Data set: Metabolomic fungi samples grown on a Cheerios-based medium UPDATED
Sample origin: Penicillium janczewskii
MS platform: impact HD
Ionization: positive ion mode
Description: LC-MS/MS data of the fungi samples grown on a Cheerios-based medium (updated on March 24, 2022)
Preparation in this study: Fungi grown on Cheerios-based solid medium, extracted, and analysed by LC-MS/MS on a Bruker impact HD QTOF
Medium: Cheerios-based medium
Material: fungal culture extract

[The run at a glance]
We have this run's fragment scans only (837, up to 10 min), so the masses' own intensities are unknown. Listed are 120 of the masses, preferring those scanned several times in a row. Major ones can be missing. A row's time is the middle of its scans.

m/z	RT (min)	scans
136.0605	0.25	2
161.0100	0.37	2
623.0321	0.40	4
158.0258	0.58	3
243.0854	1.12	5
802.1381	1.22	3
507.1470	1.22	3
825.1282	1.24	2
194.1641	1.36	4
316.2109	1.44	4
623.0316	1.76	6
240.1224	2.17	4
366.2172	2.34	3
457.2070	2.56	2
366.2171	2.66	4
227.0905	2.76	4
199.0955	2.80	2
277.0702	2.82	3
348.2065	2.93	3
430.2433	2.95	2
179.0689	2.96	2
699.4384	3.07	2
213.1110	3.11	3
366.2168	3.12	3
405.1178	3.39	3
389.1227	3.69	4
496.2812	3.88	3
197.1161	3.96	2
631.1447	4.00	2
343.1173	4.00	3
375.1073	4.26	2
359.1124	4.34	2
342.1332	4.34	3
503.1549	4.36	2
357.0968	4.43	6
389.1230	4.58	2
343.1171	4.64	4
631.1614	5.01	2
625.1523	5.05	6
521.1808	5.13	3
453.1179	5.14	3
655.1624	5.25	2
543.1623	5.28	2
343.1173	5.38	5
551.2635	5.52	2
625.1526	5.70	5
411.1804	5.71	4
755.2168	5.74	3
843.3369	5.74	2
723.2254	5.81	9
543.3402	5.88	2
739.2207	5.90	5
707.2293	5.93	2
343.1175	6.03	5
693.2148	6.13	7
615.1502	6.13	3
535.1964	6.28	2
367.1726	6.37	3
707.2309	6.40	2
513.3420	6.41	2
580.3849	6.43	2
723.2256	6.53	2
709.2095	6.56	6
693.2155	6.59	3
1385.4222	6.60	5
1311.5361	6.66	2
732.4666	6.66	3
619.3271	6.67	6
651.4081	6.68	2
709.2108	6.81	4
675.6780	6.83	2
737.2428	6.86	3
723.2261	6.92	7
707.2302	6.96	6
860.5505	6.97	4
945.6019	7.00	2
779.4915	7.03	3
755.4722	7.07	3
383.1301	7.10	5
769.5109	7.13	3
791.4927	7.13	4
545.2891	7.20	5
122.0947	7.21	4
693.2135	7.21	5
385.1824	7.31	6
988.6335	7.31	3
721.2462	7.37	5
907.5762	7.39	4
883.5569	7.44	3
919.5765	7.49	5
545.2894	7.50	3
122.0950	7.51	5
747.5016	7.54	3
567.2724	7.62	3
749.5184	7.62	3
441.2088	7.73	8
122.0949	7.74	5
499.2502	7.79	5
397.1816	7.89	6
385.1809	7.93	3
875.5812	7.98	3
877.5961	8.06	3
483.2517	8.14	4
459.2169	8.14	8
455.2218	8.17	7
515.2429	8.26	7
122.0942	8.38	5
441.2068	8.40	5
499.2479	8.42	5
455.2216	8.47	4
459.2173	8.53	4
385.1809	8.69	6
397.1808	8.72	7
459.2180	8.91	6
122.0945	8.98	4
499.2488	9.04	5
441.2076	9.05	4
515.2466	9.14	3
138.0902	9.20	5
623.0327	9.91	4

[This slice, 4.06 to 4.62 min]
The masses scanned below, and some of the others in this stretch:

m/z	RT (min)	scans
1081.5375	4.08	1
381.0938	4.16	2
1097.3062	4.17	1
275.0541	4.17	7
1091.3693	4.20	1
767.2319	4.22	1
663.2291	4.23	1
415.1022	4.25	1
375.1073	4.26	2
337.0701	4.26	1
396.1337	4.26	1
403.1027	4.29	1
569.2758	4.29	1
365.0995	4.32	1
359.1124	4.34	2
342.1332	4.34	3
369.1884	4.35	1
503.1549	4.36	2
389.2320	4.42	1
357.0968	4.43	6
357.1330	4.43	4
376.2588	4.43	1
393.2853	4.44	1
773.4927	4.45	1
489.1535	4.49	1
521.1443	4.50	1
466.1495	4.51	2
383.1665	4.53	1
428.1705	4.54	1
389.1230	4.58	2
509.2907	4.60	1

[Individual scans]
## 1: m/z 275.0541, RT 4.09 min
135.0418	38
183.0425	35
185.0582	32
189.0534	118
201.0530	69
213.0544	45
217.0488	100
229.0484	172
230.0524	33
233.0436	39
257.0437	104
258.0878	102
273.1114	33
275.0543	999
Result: Likely formula C14H10O6 ([M+H]+, ion C14H11O6+).
Peak assignments:
275.0543 = precursor
257.0437 = C14H9O5+
233.0436 = C12H9O5+
229.0484 = C13H9O4+
217.0488 = C12H9O4+
213.0544 = C13H9O3+
201.0530 = C12H9O3+
189.0534 = C11H9O3+
185.0582 = C12H9O2+
183.0425 = C12H7O2+

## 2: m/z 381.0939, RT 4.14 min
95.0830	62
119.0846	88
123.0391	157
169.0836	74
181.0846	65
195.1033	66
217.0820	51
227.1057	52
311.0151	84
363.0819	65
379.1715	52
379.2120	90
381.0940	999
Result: Best ion formula, uncertain: C19H18NaO7+.

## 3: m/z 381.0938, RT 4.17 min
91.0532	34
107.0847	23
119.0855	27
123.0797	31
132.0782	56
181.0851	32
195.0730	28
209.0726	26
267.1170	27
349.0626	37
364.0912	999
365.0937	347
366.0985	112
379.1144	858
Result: Composition C19H18NaO7+; not identified further. Another ion of the same compound would help confirm this. Some main peaks are unassigned, so the spectrum may be mixed.

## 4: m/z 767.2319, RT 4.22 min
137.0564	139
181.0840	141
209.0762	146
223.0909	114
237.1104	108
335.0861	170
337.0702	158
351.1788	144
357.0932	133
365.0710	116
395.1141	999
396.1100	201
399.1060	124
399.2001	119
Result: Best ion formula, uncertain: C40H40NaO14+. Another ion of the same compound would help confirm this.
Peak assignments:
396.1100 = C27H17NaO2+•
357.0932 = C17H18NaO7+
337.0702 = C19H13O6+
181.0840 = C8H14NaO3+
137.0564 = C6H10NaO2+

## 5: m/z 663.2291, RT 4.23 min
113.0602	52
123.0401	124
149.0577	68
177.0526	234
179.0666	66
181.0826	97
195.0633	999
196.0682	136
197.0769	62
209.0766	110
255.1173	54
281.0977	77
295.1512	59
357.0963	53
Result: Best ion formula, uncertain: C32H39O15+.
Candidates for C32H38O15 [M+H]+, with the chance of each:
CC1Cc2cc(O)cc(O)c2C(=O)OC(C)CC(=O)OCC(O)CC(=O)OC(C)Cc2cc(O)cc(O)c2C(=O)OC(C)CC(=O)O1 19%
CC1Cc2cc(O)cc(O)c2C(=O)OC(C)CC(=O)OC(C)Cc2cc(O)cc(O)c2C(=O)OC(C)CC(=O)OC(CO)CC(=O)O1 13%
other 68%
Peak assignments:
357.0963 = C19H17O7+
295.1512 = C16H23O5+
255.1173 = C20H15+
195.0633 = C10H11O4+
113.0602 = C6H9O2+

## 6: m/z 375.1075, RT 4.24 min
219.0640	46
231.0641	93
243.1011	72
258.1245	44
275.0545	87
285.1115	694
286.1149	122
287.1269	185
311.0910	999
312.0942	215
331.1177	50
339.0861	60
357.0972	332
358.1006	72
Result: Likely formula C19H18O8 ([M+H]+, ion C19H19O8+).
Peak assignments:
357.0972 = C19H17O7+
339.0861 = C19H15O6+
331.1177 = C18H19O6+
311.0910 = C18H15O5+
287.1269 = C17H19O4+
285.1115 = C17H17O4+
275.0545 = C14H11O6+
243.1011 = C15H15O3+
231.0641 = C13H11O4+
219.0640 = C12H11O4+

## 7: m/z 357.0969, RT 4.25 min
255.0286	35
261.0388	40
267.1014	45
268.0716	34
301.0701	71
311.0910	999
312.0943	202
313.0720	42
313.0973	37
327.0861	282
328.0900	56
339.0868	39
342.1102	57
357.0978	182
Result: Composition C19H17O7+; not identified further.
Peak assignments:
357.0978 = precursor
327.0861 = C18H15O6+
313.0720 = C17H13O6+
311.0910 = C18H15O5+
301.0701 = C16H13O6+
267.1014 = C17H15O3+

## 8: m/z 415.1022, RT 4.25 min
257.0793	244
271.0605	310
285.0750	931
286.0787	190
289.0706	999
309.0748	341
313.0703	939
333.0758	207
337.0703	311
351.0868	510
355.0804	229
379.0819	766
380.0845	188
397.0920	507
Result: Likely formula C21H18O9 ([M+H]+, ion C21H19O9+). Likely class: Naphthalenes.
Candidates for C21H18O9 [M+H]+, with the chance of each:
COc1cc(O)c2c(O)c3c(cc2c1)CC1(O)CC(=O)C(C(C)=O)=C(O)C1(O)C3=O 32%
COC1C(=O)C(C(C)=O)C(=O)C2(O)C(=O)c3c(cc4cc(O)cc(O)c4c3O)CC12 6%
other 62%
Peak assignments:
397.0920 = C21H17O8+
379.0819 = C21H15O7+
355.0804 = C19H15O7+
351.0868 = C20H15O6+
337.0703 = C19H13O6+
333.0758 = C20H13O5+
313.0703 = C17H13O6+
309.0748 = C18H13O5+
289.0706 = C15H13O6+
285.0750 = C16H13O5+
271.0605 = C15H11O5+
257.0793 = C15H13O4+

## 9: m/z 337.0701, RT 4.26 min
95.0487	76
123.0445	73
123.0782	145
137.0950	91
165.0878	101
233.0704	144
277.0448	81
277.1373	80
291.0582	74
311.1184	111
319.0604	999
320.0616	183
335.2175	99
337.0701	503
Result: Neutral losses: H2O to 319.0604.

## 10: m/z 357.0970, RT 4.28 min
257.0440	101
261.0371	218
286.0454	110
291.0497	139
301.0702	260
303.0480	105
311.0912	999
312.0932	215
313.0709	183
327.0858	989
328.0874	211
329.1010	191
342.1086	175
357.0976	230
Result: Composition C19H17O7+; not identified further.
Peak assignments:
357.0976 = precursor
329.1010 = C18H17O6+
327.0858 = C18H15O6+
313.0709 = C17H13O6+
311.0912 = C18H15O5+
303.0480 = C15H11O7+
301.0702 = C16H13O6+
291.0497 = C14H11O7+
286.0454 = C15H10O6+•
261.0371 = C13H9O6+
257.0440 = C14H9O5+

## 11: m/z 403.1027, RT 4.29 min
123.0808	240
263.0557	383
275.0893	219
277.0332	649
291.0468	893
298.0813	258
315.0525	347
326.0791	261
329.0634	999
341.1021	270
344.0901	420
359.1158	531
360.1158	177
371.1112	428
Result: Best ion formula, uncertain: C20H19O9+.
Peak assignments:
344.0901 = C18H16O7+•
341.1021 = C19H17O6+
329.0634 = C17H13O7+
326.0791 = C18H14O6+•
298.0813 = C17H14O5+•
277.0332 = C13H9O7+
275.0893 = C15H15O5+
263.0557 = C13H11O6+
123.0808 = C8H11O+

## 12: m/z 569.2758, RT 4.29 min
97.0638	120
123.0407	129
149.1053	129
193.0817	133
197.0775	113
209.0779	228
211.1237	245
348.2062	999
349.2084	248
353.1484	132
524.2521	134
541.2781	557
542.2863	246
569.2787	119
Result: Neutral losses: CO to 541.2781, CH3NO to 524.2521.

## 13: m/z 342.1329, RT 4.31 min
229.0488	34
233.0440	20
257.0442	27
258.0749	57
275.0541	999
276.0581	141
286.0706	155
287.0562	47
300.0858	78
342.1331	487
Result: Likely metal adduct ion.

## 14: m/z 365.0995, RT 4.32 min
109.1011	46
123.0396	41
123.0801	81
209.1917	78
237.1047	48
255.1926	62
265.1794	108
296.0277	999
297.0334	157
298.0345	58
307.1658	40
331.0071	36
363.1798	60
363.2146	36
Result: Likely formula C19H18O6 ([M+Na]+, ion C19H18NaO6+).
Peak assignments:
296.0277 = C14H9NaO6+•
123.0801 = C8H11O+
109.1011 = C8H13+

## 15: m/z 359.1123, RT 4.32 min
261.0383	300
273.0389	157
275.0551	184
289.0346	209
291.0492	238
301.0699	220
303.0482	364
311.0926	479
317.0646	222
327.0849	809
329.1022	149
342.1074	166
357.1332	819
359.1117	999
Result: Likely formula C19H18O7 ([M+H]+, ion C19H19O7+).
Peak assignments:
359.1117 = precursor
342.1074 = C19H18O6+•
329.1022 = C18H17O6+
327.0849 = C18H15O6+
317.0646 = C16H13O7+
311.0926 = C18H15O5+
303.0482 = C15H11O7+
301.0699 = C16H13O6+
291.0492 = C14H11O7+
289.0346 = C14H9O7+
275.0551 = C14H11O6+
273.0389 = C14H9O6+
261.0383 = C13H9O6+

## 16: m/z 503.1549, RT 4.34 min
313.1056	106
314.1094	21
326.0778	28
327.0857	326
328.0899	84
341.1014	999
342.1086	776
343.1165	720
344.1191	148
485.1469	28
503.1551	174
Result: Best ion formula, uncertain: C25H27O11+.
Peak assignments:
503.1551 = precursor
343.1165 = C19H19O6+
342.1086 = C19H18O6+•
341.1014 = C19H17O6+
327.0857 = C18H15O6+
313.1056 = C18H17O5+

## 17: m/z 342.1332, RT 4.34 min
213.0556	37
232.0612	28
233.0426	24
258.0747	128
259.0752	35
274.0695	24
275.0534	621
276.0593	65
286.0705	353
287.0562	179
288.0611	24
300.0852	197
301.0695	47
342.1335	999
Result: Likely metal adduct ion.

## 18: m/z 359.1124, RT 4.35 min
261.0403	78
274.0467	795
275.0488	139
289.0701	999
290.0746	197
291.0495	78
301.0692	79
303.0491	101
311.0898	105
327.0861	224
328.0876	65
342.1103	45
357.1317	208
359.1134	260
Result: Composition C19H19O7+; not identified further.
Peak assignments:
359.1134 = precursor
327.0861 = C18H15O6+
311.0898 = C18H15O5+
303.0491 = C15H11O7+
301.0692 = C16H13O6+
291.0495 = C14H11O7+
289.0701 = C15H13O6+
274.0467 = C14H10O6+•
261.0403 = C13H9O6+

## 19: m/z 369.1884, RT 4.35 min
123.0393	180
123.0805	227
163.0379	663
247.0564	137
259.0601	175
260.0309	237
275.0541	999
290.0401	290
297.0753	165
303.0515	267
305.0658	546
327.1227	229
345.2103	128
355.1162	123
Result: Best ion formula, uncertain: C17H30NaO7+. A better scan would help confirm this. Some main peaks are unassigned, so the spectrum may be mixed.

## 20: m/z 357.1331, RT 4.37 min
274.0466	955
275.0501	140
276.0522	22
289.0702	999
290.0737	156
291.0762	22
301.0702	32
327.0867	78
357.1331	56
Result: Likely formula C20H20O6 ([M+H]+, ion C20H21O6+).
Peak assignments:
357.1331 = precursor
327.0867 = C18H15O6+
289.0702 = C15H13O6+
274.0466 = C14H10O6+•

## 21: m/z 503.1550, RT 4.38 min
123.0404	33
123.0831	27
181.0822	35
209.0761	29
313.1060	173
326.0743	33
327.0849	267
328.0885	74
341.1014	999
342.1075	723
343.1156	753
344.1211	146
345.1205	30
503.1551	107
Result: Best ion formula, uncertain: C25H27O11+.
Peak assignments:
503.1551 = precursor
343.1156 = C19H19O6+
342.1075 = C19H18O6+•
341.1014 = C19H17O6+
327.0849 = C18H15O6+
313.1060 = C18H17O5+

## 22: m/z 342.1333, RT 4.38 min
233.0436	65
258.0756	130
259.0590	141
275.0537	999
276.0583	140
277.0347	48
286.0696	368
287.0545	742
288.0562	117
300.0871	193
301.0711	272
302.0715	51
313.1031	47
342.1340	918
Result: Likely metal adduct ion.

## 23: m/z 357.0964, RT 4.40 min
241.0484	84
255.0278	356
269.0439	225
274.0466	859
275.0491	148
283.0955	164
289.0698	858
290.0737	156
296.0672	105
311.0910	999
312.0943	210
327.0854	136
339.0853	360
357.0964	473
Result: Likely formula C19H16O7 ([M+H]+, ion C19H17O7+).
Peak assignments:
357.0964 = precursor
339.0853 = C19H15O6+
327.0854 = C18H15O6+
311.0910 = C18H15O5+
296.0672 = C17H12O5+•
289.0698 = C15H13O6+
283.0955 = C17H15O4+
274.0466 = C14H10O6+•
269.0439 = C15H9O5+
241.0484 = C14H9O4+

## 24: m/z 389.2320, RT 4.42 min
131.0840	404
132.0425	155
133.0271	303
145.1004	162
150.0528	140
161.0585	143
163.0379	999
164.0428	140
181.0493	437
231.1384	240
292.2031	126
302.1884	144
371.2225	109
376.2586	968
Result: Likely formula C23H32O5 ([M+H]+, ion C23H33O5+).
Peak assignments:
371.2225 = C23H31O4+
302.1884 = C19H26O3+•
292.2031 = C18H28O3+•
231.1384 = C15H19O2+
181.0493 = C9H9O4+
163.0379 = C9H7O3+
161.0585 = C10H9O2+
145.1004 = C11H13+
133.0271 = C8H5O2+
131.0840 = C10H11+

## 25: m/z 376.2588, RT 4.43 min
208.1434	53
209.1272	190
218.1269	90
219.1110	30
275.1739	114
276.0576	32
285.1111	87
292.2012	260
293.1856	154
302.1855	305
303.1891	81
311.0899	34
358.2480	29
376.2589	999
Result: Tentatively CC(C)(C)C(=O)Nc1cc(NC(=O)C(C)(C)C)cc(NC(=O)C(C)(C)C)c1 (C21H33N3O3, [M+H]+). Likely class: Benzene and substituted derivatives.
Candidates for C21H33N3O3 [M+H]+, with the chance of each:
CC(C)(C)C(=O)Nc1cc(NC(=O)C(C)(C)C)cc(NC(=O)C(C)(C)C)c1 69%
other 31%
Peak assignments:
376.2589 = precursor
358.2480 = C21H32N3O2+
302.1855 = C17H24N3O2+
293.1856 = C16H25N2O3+
292.2012 = C16H26N3O2+
275.1739 = C16H23N2O2+
219.1110 = C12H15N2O2+
218.1269 = C12H16N3O+
209.1272 = C11H17N2O2+
208.1434 = C11H18N3O+

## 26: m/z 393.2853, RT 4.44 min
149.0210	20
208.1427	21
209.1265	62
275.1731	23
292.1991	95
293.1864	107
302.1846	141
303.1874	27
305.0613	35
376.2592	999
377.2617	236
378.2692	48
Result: Comes out with scan 25, and together they fit one molecule, C21H33N3O3, as [M+H]+ there and [M+NH4]+ here. Tentatively CC(C)(C)C(=O)Nc1cc(NC(=O)C(C)(C)C)cc(NC(=O)C(C)(C)C)c1 (C21H33N3O3, [M+NH4]+). Likely class: Benzene and substituted derivatives.
Candidates for C21H33N3O3 [M+NH4]+, with the chance of each:
CC(C)(C)C(=O)Nc1cc(NC(=O)C(C)(C)C)cc(NC(=O)C(C)(C)C)c1 67%
N-[3,5-bis(2-methylbutanoylamino)phenyl]-2-methylbutanamide, CCC(C)C(=O)Nc1cc(NC(=O)C(C)CC)cc(NC(=O)C(C)CC)c1 5%
other 28%
Peak assignments:
376.2592 = C21H34N3O3+
302.1846 = C19H26O3+•
293.1864 = C16H25N2O3+
292.1991 = C16H26N3O2+
209.1265 = C11H17N2O2+

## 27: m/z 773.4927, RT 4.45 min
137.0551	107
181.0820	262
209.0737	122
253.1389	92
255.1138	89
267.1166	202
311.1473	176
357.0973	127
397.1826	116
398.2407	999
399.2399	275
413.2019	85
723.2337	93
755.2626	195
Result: Appears at about the same time as scan 25, and the two masses fit one molecule, C21H33N3O3, as [M+H]+ there and [2M+Na]+ here. Tentatively CC(C)(C)C(=O)Nc1cc(NC(=O)C(C)(C)C)cc(NC(=O)C(C)(C)C)c1 (C21H33N3O3, [2M+Na]+). Likely class: Benzene and substituted derivatives. Another ion of the same compound would help confirm this.

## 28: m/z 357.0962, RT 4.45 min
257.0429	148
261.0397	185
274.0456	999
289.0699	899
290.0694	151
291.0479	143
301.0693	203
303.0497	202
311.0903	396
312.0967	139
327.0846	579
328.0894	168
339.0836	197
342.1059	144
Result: Likely formula C19H16O7 ([M+H]+, ion C19H17O7+).
Peak assignments:
339.0836 = C19H15O6+
327.0846 = C18H15O6+
312.0967 = C18H16O5+•
311.0903 = C18H15O5+
303.0497 = C15H11O7+
301.0693 = C16H13O6+
291.0479 = C14H11O7+
289.0699 = C15H13O6+
274.0456 = C14H10O6+•
261.0397 = C13H9O6+
257.0429 = C14H9O5+

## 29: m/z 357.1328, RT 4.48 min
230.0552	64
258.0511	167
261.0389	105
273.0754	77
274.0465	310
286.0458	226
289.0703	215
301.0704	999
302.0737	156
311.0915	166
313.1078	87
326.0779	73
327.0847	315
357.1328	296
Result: Likely formula C20H20O6 ([M+H]+, ion C20H21O6+).
Peak assignments:
357.1328 = precursor
327.0847 = C18H15O6+
313.1078 = C18H17O5+
311.0915 = C18H15O5+
301.0704 = C16H13O6+
289.0703 = C15H13O6+
286.0458 = C15H10O6+•
274.0465 = C14H10O6+•
273.0754 = C15H13O5+
261.0389 = C13H9O6+
258.0511 = C14H10O5+•

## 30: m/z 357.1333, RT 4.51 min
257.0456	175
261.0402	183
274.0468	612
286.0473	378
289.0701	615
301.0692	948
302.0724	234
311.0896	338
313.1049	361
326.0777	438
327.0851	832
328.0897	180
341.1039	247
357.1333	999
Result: Likely formula C20H20O6 ([M+H]+, ion C20H21O6+).
Peak assignments:
357.1333 = precursor
327.0851 = C18H15O6+
313.1049 = C18H17O5+
311.0896 = C18H15O5+
301.0692 = C16H13O6+
289.0701 = C15H13O6+
286.0473 = C15H10O6+•
274.0468 = C14H10O6+•
261.0402 = C13H9O6+
257.0456 = C14H9O5+

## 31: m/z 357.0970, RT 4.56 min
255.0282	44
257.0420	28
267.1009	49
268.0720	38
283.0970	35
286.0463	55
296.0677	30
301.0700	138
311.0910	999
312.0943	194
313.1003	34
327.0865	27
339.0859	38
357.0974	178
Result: Composition C19H17O7+; not identified further.
Peak assignments:
357.0974 = precursor
311.0910 = C18H15O5+
301.0700 = C16H13O6+
267.1009 = C17H15O3+

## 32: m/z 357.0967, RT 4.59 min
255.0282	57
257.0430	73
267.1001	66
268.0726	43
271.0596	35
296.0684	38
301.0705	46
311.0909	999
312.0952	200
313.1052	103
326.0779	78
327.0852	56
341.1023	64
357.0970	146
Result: Composition C19H17O7+; not identified further.
Peak assignments:
357.0970 = precursor
327.0852 = C18H15O6+
313.1052 = C18H17O5+
311.0909 = C18H15O5+
301.0705 = C16H13O6+
267.1001 = C17H15O3+
257.0430 = C14H9O5+

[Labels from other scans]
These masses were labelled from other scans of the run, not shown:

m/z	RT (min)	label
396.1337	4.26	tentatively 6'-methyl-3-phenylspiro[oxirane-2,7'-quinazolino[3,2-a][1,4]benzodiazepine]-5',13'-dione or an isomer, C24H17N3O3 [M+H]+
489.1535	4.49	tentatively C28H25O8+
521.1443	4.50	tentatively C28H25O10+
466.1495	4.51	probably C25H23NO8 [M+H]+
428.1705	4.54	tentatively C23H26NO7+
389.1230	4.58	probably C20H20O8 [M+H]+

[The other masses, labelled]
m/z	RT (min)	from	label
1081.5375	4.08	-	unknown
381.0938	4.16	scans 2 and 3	tentatively C19H18NaO7+
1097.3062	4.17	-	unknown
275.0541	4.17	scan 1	probably C14H10O6 [M+H]+
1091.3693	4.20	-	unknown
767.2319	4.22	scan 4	tentatively C40H40NaO14+
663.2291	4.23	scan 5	tentatively C32H39O15+
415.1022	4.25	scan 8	probably C21H18O9 [M+H]+
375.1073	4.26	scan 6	probably C19H18O8 [M+H]+
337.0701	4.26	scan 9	unknown
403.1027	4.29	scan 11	tentatively C20H19O9+
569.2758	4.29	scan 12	unknown
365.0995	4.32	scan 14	probably C19H18O6 [M+Na]+
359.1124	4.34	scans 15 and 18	probably C19H18O7 [M+H]+
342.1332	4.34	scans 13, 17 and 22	probably a metal adduct ion
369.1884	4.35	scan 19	tentatively C17H30NaO7+ (the spectrum may be mixed)
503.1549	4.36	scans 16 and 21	tentatively C25H27O11+
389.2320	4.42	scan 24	probably C23H32O5 [M+H]+
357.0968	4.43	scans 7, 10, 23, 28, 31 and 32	probably C19H16O7 [M+H]+
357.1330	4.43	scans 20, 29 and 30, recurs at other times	probably C20H20O6 [M+H]+ (perhaps background, or a peak's tail)
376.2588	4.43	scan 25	tentatively CC(C)(C)C(=O)Nc1cc(NC(=O)C(C)(C)C)cc(NC(=O)C(C)(C)C)c1, C21H33N3O3 [M+H]+, usually a lab contaminant
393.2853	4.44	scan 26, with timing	probably [M+NH4]+ of the molecule that gives 376.2588 (C21H33N3O3), usually a lab contaminant
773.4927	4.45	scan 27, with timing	probably [2M+Na]+ of the molecule that gives 376.2588 (C21H33N3O3), usually a lab contaminant
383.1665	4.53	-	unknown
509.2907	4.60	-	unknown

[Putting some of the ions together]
- At 4.43 min, 3 masses probably come from one molecule, tentatively CC(C)(C)C(=O)Nc1cc(NC(=O)C(C)(C)C)cc(NC(=O)C(C)(C)C)c1 (C21H33N3O3), usually a lab contaminant: 376.2588 [M+H]+, 393.2853 [M+NH4]+ and 773.4927 [2M+Na]+.